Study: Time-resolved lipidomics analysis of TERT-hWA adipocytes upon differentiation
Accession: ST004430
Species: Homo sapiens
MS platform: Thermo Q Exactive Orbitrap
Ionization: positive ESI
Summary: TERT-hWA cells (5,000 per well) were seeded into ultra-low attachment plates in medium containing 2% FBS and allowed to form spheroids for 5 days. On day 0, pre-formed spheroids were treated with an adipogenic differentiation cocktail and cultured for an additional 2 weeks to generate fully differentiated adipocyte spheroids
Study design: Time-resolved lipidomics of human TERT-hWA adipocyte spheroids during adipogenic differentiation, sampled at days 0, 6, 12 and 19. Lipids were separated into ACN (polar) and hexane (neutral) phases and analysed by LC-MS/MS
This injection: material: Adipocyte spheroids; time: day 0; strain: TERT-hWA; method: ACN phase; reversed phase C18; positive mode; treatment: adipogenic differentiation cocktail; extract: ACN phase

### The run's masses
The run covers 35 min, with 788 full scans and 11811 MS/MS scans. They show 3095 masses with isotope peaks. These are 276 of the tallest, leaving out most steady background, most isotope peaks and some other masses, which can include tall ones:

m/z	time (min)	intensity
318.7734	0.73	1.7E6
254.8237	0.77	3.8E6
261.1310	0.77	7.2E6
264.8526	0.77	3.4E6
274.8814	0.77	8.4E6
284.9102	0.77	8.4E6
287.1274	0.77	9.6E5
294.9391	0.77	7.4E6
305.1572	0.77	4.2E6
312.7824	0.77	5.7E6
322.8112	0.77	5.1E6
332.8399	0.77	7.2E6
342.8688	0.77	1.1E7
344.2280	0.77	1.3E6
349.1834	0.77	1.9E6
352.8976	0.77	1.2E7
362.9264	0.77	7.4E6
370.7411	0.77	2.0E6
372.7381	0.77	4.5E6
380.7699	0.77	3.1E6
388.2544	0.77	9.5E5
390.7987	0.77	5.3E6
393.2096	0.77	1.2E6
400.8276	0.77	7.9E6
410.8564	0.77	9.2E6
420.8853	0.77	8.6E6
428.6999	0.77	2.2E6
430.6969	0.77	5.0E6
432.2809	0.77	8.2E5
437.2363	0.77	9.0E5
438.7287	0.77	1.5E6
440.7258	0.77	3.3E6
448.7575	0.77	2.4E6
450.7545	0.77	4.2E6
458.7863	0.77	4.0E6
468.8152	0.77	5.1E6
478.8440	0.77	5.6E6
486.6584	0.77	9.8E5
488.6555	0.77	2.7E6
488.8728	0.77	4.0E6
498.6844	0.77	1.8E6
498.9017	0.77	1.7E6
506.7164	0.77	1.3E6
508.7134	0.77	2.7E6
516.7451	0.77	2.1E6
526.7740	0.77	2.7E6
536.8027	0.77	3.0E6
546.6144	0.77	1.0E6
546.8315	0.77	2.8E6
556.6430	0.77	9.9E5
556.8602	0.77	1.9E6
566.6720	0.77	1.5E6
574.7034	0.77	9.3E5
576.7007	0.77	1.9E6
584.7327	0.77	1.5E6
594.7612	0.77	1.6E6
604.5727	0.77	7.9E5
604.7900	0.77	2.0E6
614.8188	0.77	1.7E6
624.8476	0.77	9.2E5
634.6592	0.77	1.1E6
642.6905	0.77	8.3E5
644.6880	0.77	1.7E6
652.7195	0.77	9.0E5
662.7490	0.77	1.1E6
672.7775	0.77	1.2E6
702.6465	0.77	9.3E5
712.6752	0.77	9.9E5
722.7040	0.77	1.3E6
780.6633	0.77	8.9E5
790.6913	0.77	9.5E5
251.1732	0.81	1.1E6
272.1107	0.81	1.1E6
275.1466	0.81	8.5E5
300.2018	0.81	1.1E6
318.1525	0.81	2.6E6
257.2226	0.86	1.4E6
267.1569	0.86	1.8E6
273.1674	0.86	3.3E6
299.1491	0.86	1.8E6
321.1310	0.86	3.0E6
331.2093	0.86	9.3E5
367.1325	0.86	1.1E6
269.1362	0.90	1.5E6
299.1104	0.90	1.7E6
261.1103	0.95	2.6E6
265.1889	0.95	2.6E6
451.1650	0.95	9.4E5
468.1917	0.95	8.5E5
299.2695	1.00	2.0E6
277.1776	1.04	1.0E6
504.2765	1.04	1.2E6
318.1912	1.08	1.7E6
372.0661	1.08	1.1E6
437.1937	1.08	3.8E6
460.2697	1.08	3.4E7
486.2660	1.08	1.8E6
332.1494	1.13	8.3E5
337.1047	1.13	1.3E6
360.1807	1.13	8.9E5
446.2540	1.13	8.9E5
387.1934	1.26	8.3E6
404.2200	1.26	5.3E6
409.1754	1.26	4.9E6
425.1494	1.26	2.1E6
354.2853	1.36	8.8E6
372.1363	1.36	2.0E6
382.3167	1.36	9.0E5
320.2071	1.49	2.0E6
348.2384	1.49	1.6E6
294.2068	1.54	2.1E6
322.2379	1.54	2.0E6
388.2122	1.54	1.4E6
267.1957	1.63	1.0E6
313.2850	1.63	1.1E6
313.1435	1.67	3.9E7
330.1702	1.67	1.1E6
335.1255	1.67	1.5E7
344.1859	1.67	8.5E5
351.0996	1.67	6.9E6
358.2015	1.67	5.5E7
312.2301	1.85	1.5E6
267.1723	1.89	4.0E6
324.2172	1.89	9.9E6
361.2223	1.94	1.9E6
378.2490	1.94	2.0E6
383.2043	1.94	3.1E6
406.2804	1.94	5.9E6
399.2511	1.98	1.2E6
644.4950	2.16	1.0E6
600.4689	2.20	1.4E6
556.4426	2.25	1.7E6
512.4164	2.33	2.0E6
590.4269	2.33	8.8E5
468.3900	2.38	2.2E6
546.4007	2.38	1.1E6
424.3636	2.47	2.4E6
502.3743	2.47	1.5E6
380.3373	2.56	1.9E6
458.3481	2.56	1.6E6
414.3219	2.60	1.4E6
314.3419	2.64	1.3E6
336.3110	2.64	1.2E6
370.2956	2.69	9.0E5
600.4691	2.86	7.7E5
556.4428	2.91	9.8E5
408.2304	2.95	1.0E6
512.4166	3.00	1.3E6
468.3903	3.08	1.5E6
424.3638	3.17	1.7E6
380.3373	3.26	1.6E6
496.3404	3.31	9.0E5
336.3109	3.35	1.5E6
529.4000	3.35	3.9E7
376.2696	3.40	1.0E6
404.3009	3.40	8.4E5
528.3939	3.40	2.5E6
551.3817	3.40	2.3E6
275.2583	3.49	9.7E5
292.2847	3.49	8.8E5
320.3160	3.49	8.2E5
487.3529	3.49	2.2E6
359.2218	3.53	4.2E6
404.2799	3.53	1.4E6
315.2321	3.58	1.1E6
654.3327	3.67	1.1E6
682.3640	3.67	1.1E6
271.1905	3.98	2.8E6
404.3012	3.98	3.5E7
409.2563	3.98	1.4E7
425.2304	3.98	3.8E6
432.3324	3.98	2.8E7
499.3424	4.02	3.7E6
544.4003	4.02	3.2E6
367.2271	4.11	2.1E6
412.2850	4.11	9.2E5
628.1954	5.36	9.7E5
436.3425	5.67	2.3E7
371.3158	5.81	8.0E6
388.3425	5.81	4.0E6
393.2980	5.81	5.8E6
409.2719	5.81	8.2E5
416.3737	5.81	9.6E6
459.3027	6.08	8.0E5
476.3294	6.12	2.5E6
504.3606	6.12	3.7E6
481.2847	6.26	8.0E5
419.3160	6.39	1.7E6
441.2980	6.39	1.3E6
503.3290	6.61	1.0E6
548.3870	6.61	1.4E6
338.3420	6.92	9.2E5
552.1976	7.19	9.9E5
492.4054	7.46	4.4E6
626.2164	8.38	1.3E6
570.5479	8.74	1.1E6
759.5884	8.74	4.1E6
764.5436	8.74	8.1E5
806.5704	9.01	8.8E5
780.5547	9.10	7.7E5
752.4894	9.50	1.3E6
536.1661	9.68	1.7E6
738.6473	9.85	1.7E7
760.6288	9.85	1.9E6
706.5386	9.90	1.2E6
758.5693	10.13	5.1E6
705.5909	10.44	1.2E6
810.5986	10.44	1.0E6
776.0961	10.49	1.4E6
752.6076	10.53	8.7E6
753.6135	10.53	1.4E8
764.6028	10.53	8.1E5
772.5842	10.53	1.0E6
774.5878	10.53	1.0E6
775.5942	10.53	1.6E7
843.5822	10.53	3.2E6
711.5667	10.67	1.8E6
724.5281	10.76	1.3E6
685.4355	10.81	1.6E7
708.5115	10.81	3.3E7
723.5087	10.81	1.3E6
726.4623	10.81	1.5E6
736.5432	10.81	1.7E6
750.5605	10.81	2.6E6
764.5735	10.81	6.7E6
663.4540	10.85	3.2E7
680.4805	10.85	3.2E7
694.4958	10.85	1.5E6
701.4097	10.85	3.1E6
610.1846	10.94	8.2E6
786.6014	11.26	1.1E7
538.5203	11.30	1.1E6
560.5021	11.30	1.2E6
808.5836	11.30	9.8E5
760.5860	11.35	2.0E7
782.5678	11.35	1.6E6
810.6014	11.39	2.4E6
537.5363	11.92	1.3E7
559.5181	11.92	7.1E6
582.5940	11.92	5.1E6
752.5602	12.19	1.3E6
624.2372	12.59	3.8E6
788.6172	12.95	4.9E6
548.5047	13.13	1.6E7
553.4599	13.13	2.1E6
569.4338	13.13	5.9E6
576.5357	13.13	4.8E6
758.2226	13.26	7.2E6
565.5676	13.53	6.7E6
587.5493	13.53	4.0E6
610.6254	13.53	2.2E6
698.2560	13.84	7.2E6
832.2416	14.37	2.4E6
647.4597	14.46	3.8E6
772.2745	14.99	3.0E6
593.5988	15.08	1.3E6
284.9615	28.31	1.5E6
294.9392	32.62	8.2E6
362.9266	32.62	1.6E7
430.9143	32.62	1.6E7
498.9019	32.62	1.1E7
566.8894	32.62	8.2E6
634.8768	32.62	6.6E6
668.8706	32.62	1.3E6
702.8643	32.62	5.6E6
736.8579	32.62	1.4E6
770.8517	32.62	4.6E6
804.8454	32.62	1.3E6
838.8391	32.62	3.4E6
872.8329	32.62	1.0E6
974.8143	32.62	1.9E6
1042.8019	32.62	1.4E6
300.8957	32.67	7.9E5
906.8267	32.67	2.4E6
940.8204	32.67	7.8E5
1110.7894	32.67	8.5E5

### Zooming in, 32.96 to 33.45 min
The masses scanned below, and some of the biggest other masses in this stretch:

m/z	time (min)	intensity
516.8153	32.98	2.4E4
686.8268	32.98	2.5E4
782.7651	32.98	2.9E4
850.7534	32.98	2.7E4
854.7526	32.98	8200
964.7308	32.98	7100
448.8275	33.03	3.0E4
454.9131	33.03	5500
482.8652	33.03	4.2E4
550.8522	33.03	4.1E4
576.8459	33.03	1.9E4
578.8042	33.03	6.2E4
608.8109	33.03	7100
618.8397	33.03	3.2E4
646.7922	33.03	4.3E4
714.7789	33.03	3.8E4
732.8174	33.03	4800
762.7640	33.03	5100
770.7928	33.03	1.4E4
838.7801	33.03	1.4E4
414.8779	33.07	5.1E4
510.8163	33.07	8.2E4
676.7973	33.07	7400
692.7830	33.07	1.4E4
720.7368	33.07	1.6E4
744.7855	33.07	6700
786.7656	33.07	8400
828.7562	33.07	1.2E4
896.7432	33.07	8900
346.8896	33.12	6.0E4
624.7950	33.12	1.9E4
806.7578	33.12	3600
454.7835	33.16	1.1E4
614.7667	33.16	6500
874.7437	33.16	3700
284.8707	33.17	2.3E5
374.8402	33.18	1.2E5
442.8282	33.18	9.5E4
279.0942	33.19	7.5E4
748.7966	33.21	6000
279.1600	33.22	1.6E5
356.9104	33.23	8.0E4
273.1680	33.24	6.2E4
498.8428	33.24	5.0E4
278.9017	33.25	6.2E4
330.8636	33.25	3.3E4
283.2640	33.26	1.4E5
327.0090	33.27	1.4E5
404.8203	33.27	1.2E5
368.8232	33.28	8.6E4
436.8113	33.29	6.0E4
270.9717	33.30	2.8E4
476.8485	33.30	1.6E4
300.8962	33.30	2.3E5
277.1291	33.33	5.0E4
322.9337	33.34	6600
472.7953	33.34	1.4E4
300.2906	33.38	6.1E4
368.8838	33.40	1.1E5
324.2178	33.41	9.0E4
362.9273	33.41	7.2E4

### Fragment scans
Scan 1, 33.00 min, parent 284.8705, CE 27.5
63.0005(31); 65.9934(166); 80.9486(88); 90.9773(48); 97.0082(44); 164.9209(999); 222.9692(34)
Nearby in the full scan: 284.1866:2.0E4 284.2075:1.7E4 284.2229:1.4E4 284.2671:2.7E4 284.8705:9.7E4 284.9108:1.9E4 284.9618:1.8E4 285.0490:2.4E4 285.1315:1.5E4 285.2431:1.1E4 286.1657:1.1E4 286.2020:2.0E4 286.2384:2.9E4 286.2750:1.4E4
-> Likely inorganic or metal-containing ion. The spectrum may be mixed.

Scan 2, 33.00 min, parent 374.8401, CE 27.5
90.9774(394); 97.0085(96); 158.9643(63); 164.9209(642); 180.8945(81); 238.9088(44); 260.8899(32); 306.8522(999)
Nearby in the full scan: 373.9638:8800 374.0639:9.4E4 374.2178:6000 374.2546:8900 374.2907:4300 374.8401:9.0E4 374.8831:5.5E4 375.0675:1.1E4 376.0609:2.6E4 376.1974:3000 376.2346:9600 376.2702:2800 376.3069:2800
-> Likely inorganic or metal-containing ion.

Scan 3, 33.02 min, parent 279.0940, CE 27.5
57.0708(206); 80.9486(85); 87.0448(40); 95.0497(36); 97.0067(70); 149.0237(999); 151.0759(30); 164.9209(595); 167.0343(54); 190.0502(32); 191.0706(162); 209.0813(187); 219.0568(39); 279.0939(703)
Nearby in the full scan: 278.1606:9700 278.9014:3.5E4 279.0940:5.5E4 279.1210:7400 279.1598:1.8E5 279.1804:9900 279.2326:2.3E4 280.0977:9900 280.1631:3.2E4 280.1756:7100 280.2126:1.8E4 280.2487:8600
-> Ion formula probably C18H16OP+. This spectrum alone may not be enough to confirm it. Some main peaks are unassigned, so the spectrum may be mixed. The spectrum may be mixed.

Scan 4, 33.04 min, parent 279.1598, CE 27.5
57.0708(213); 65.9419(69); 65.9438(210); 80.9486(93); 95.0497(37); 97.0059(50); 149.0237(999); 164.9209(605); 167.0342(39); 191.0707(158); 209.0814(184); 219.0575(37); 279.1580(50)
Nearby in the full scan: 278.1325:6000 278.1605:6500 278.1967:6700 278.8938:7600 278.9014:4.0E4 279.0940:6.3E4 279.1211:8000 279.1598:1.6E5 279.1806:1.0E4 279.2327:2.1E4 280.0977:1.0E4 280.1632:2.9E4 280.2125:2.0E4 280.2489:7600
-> The ion is C16H23O4+. Likely class: Benzene and substituted derivatives. A better scan would help confirm this. The spectrum may be mixed.
Fragment ions:
57.0708 C4H9+
149.0237 C8H5O3+
191.0707 C11H11O3+ loss of C5H12O
209.0814 C11H13O4+ loss of C5H10
279.1580 precursor
Chance of each structure for C16H22O4 [M+H]+:
Diisobutyl phthalate, CC(C)COC(=O)c1ccccc1C(=O)OCC(C)C 0.18
O=C1CCC2(CC1)OOC1(O2)C2CC3CC(C2)CC1C3 0.04
not listed 0.78

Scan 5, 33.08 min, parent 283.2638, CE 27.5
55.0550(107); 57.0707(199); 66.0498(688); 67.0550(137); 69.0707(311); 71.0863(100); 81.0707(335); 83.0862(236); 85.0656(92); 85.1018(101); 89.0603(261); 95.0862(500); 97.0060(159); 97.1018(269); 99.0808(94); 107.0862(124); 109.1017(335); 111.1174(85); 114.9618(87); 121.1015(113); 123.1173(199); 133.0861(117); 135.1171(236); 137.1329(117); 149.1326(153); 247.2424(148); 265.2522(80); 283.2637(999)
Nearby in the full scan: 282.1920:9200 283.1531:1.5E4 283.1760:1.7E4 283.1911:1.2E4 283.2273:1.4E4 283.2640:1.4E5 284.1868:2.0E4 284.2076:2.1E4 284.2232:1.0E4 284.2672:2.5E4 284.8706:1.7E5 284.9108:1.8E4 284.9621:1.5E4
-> Ion C18H35O2+, likely [M+H]+ of C18H34O2; structure open.
Fragment ions:
55.0550 C4H7+
57.0707 C4H9+
69.0707 C5H9+
71.0863 C5H11+
81.0707 C6H9+
83.0862 C6H11+
85.0656 C5H9O+
85.1018 C6H13+
95.0862 C7H11+
97.1018 C7H13+
99.0808 C6H11O+
107.0862 C8H11+
109.1017 C8H13+
111.1174 C8H15+
121.1015 C9H13+
123.1173 C9H15+
135.1171 C10H15+
137.1329 C10H17+
149.1326 C11H17+
247.2424 C18H31+ loss of 2 H2O
283.2637 precursor

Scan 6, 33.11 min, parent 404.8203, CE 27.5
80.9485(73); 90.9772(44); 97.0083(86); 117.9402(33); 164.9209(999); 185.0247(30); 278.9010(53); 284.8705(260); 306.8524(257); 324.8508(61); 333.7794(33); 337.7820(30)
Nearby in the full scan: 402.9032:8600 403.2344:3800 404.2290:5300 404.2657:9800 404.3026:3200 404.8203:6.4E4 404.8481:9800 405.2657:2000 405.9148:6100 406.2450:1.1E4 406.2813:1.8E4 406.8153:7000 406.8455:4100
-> Likely inorganic or metal-containing ion.

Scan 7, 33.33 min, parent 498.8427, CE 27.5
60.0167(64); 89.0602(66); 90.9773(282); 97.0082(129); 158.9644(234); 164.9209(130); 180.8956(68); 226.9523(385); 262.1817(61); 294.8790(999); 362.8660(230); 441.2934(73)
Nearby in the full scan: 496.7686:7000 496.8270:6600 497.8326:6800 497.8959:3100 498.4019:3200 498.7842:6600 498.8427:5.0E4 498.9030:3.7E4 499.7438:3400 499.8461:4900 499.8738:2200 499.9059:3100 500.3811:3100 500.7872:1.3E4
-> Likely inorganic or metal-containing ion.

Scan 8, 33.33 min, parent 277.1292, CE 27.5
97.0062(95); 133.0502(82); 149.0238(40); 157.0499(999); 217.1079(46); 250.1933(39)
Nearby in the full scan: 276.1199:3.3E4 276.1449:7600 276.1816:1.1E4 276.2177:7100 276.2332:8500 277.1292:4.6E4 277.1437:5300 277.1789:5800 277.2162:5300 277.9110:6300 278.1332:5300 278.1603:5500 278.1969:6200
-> [M+H]+ of C12H20O7, probably Triethyl citrate, CCOC(=O)CC(O)(CC(=O)OCC)C(=O)OCC. Likely class: Carboxylic acids and derivatives.
Fragment ions:
133.0502 C5H9O4+
149.0238 C8H5O3+
157.0499 C7H9O4+
217.1079 C10H17O5+ loss of C2H4O2
Chance of each structure for C12H20O7 [M+H]+:
Triethyl citrate, CCOC(=O)CC(O)(CC(=O)OCC)C(=O)OCC 0.85
not listed 0.15

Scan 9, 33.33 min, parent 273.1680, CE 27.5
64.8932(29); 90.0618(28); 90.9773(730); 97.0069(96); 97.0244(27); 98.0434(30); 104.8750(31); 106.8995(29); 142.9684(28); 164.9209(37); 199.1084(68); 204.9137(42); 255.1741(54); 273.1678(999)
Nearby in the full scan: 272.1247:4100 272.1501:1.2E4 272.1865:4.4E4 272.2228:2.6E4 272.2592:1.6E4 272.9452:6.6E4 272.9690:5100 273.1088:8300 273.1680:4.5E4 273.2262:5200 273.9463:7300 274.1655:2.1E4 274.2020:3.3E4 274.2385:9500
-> Likely inorganic or metal-containing ion. A better scan would help confirm this. The spectrum may be mixed.

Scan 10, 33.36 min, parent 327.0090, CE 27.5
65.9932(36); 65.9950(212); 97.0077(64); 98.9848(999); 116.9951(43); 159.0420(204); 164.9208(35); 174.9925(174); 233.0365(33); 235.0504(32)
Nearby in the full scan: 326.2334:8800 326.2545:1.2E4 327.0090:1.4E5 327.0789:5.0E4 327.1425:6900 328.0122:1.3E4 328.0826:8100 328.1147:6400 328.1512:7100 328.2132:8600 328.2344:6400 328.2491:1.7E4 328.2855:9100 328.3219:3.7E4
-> Ion formula probably C9H19Cl3O4P+.

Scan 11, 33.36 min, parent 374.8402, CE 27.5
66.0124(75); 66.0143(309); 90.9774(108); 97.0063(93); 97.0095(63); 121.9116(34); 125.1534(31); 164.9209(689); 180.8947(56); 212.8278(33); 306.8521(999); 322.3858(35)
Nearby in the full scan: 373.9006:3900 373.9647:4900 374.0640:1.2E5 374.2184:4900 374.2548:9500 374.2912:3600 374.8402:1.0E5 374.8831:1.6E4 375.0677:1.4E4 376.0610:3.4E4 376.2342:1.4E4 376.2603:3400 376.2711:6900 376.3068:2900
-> Likely inorganic or metal-containing ion.

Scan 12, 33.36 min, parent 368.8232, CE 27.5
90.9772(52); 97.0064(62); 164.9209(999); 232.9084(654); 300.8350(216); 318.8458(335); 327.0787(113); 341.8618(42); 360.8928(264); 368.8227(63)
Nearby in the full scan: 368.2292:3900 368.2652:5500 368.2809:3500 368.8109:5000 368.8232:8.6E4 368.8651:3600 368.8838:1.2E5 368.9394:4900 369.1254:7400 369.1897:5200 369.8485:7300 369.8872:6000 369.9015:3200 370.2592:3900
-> Likely inorganic or metal-containing ion. The spectrum may be mixed.

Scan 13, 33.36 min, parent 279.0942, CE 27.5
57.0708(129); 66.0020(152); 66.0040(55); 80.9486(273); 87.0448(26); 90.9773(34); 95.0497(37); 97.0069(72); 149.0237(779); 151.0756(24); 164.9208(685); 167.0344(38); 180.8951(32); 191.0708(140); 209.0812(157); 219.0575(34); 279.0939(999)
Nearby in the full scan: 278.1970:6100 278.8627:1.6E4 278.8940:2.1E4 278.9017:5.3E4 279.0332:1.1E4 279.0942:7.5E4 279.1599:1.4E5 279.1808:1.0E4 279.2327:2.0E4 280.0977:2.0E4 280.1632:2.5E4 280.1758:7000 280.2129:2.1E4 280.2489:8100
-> Ion formula probably C18H16OP+. Some main peaks are unassigned, so the spectrum may be mixed. The spectrum may be mixed.

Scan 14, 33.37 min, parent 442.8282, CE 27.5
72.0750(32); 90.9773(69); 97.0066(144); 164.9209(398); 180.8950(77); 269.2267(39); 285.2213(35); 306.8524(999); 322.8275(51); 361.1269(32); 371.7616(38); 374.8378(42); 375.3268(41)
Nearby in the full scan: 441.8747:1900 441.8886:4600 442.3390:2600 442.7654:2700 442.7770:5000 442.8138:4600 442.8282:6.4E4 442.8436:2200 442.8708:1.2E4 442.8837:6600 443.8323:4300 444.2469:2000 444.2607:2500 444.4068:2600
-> Likely inorganic or metal-containing ion.

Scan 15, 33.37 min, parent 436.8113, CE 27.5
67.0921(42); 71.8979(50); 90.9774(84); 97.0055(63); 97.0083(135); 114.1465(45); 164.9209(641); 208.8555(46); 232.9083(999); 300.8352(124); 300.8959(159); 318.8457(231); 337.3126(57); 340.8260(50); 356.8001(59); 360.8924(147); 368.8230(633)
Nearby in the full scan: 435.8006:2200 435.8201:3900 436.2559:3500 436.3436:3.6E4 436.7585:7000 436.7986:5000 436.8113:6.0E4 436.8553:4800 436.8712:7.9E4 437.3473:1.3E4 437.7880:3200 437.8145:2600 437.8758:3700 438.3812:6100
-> Likely inorganic or metal-containing ion. The spectrum may be mixed.

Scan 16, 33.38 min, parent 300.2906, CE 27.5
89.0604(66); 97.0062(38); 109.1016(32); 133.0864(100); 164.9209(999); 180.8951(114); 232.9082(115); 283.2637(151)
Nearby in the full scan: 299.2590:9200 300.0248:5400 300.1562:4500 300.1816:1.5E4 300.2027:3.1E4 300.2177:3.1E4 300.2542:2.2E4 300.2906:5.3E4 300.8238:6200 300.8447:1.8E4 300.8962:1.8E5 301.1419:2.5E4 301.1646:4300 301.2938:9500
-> Ion formula probably C18H38NO2+. Some main peaks are unassigned, so the spectrum may be mixed. The spectrum may be mixed.

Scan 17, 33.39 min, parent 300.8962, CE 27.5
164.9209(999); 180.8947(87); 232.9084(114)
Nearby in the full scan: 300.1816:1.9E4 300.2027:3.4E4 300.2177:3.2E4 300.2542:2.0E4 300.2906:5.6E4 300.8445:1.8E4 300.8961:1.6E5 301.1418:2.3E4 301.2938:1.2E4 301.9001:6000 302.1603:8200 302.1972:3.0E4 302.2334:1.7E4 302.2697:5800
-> Likely inorganic or metal-containing ion.

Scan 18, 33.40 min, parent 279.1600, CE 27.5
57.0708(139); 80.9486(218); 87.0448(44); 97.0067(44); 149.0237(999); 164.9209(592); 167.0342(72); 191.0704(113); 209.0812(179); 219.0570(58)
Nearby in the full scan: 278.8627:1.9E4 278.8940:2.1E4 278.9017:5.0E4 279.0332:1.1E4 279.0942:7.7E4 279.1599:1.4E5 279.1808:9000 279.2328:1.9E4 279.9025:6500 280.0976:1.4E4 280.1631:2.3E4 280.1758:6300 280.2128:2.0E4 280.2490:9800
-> Ion formula probably C16H23O4+. A better scan would help confirm this. The spectrum may be mixed.
Fragment ions:
57.0708 C4H9+
87.0448 C4H7O2+
149.0237 C8H5O3+
167.0342 C8H7O4+
191.0704 C11H11O3+ loss of C5H12O
209.0812 C11H13O4+ loss of C5H10

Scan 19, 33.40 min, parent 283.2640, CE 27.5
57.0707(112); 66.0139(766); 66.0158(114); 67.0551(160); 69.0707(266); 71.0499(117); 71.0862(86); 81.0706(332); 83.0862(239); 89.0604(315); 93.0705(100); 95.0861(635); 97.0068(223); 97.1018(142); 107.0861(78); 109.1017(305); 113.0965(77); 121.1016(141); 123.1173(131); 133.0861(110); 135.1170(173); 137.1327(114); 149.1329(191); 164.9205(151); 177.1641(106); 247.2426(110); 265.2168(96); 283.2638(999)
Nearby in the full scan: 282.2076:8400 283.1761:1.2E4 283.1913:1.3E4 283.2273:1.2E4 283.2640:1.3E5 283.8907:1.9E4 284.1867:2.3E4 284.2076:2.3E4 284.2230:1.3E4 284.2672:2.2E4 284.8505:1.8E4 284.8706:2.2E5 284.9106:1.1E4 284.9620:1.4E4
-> Ion C18H35O2+, likely [M+H]+ of C18H34O2; structure open.
Fragment ions:
57.0707 C4H9+
67.0551 C5H7+
69.0707 C5H9+
71.0499 C4H7O+
71.0862 C5H11+
81.0706 C6H9+
83.0862 C6H11+
93.0705 C7H9+
95.0861 C7H11+
97.1018 C7H13+
107.0861 C8H11+
109.1017 C8H13+
113.0965 C7H13O+
121.1016 C9H13+
123.1173 C9H15+
135.1170 C10H15+
137.1327 C10H17+
149.1329 C11H17+
247.2426 C18H31+ loss of 2 H2O
283.2638 precursor

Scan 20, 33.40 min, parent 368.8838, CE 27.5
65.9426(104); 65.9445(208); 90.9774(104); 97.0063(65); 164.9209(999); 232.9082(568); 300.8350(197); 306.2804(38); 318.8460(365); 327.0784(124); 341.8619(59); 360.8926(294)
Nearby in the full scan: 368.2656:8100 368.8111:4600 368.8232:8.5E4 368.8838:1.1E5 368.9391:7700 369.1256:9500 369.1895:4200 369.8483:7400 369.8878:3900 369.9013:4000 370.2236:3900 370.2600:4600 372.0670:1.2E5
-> Likely inorganic or metal-containing ion. The spectrum may be mixed.

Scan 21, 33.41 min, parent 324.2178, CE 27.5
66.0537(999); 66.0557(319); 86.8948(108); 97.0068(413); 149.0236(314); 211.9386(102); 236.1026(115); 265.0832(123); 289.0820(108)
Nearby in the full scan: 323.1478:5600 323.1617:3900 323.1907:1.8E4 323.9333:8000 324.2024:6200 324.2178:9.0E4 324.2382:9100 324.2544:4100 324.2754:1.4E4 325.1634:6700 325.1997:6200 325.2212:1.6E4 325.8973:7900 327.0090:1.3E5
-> The ion is C18H30NO4+. A better scan would help confirm this.

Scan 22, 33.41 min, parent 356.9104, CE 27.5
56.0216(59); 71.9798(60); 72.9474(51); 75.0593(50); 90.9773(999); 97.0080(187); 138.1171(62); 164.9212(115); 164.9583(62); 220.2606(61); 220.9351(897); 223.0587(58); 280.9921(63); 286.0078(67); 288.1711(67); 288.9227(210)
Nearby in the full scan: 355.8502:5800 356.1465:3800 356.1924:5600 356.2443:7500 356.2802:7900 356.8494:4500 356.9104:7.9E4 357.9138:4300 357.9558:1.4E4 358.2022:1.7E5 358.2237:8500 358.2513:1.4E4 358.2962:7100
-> Likely inorganic or metal-containing ion. A better scan would help confirm this.

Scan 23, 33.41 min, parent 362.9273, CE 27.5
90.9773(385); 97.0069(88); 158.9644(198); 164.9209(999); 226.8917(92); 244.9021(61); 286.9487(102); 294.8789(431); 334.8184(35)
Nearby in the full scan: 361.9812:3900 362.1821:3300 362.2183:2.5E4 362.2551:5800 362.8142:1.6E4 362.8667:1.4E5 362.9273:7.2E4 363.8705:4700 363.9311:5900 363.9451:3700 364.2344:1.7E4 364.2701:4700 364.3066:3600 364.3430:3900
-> Likely salt cluster ion. The spectrum may be mixed.

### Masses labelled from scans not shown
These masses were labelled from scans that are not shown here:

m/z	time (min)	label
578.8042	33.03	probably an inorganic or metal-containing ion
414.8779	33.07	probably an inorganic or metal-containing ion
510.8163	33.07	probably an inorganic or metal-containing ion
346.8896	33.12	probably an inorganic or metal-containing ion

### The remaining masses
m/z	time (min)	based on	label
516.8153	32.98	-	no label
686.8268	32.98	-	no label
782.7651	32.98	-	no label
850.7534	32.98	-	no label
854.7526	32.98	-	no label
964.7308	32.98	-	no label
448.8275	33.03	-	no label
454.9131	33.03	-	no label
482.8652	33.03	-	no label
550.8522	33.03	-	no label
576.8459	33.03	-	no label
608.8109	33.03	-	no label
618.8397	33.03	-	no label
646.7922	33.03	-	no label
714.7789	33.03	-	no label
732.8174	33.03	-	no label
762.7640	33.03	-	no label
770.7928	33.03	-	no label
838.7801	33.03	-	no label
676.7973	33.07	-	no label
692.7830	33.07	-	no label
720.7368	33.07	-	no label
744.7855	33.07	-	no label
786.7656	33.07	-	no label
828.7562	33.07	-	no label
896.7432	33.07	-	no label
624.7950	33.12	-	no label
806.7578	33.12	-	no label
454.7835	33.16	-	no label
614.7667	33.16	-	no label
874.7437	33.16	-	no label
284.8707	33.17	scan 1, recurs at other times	probably an inorganic or metal-containing ion (perhaps background, or a peak's tail)
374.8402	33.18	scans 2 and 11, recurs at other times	probably an inorganic or metal-containing ion (perhaps background, or a peak's tail)
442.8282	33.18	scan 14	probably an inorganic or metal-containing ion
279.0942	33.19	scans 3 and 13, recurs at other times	tentatively C18H16OP+ (the spectrum may be mixed) (perhaps background, or a peak's tail)
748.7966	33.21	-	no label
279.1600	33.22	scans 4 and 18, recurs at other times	probably C16H23O4+ (the spectrum may be mixed) (perhaps background, or a peak's tail)
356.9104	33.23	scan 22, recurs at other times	probably an inorganic or metal-containing ion (perhaps background, or a peak's tail)
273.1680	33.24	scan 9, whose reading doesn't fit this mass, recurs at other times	no label (perhaps background, or a peak's tail)
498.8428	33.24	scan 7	probably an inorganic or metal-containing ion
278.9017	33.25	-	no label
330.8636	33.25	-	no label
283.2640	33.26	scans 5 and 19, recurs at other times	probably C18H34O2 [M+H]+ (perhaps background, or a peak's tail)
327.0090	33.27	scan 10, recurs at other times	tentatively C9H19Cl3O4P+ (perhaps background, or a peak's tail)
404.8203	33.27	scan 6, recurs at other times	probably an inorganic or metal-containing ion (perhaps background, or a peak's tail)
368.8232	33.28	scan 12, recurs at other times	probably an inorganic or metal-containing ion (perhaps background, or a peak's tail)
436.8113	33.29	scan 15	probably an inorganic or metal-containing ion
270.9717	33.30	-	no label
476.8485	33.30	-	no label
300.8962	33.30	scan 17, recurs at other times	probably an inorganic or metal-containing ion (perhaps background, or a peak's tail)
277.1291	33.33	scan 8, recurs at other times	likely Triethyl citrate, C12H20O7 [M+H]+, usually a lab contaminant (perhaps background, or a peak's tail)
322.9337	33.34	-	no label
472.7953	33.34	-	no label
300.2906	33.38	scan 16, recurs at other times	tentatively C18H38NO2+ (the spectrum may be mixed) (perhaps background, or a peak's tail)
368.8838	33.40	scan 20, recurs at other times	probably an inorganic or metal-containing ion (perhaps background, or a peak's tail)
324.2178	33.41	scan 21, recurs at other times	probably C18H30NO4+ (perhaps background, or a peak's tail)
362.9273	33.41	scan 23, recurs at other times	probably a salt cluster ion (perhaps background, or a peak's tail)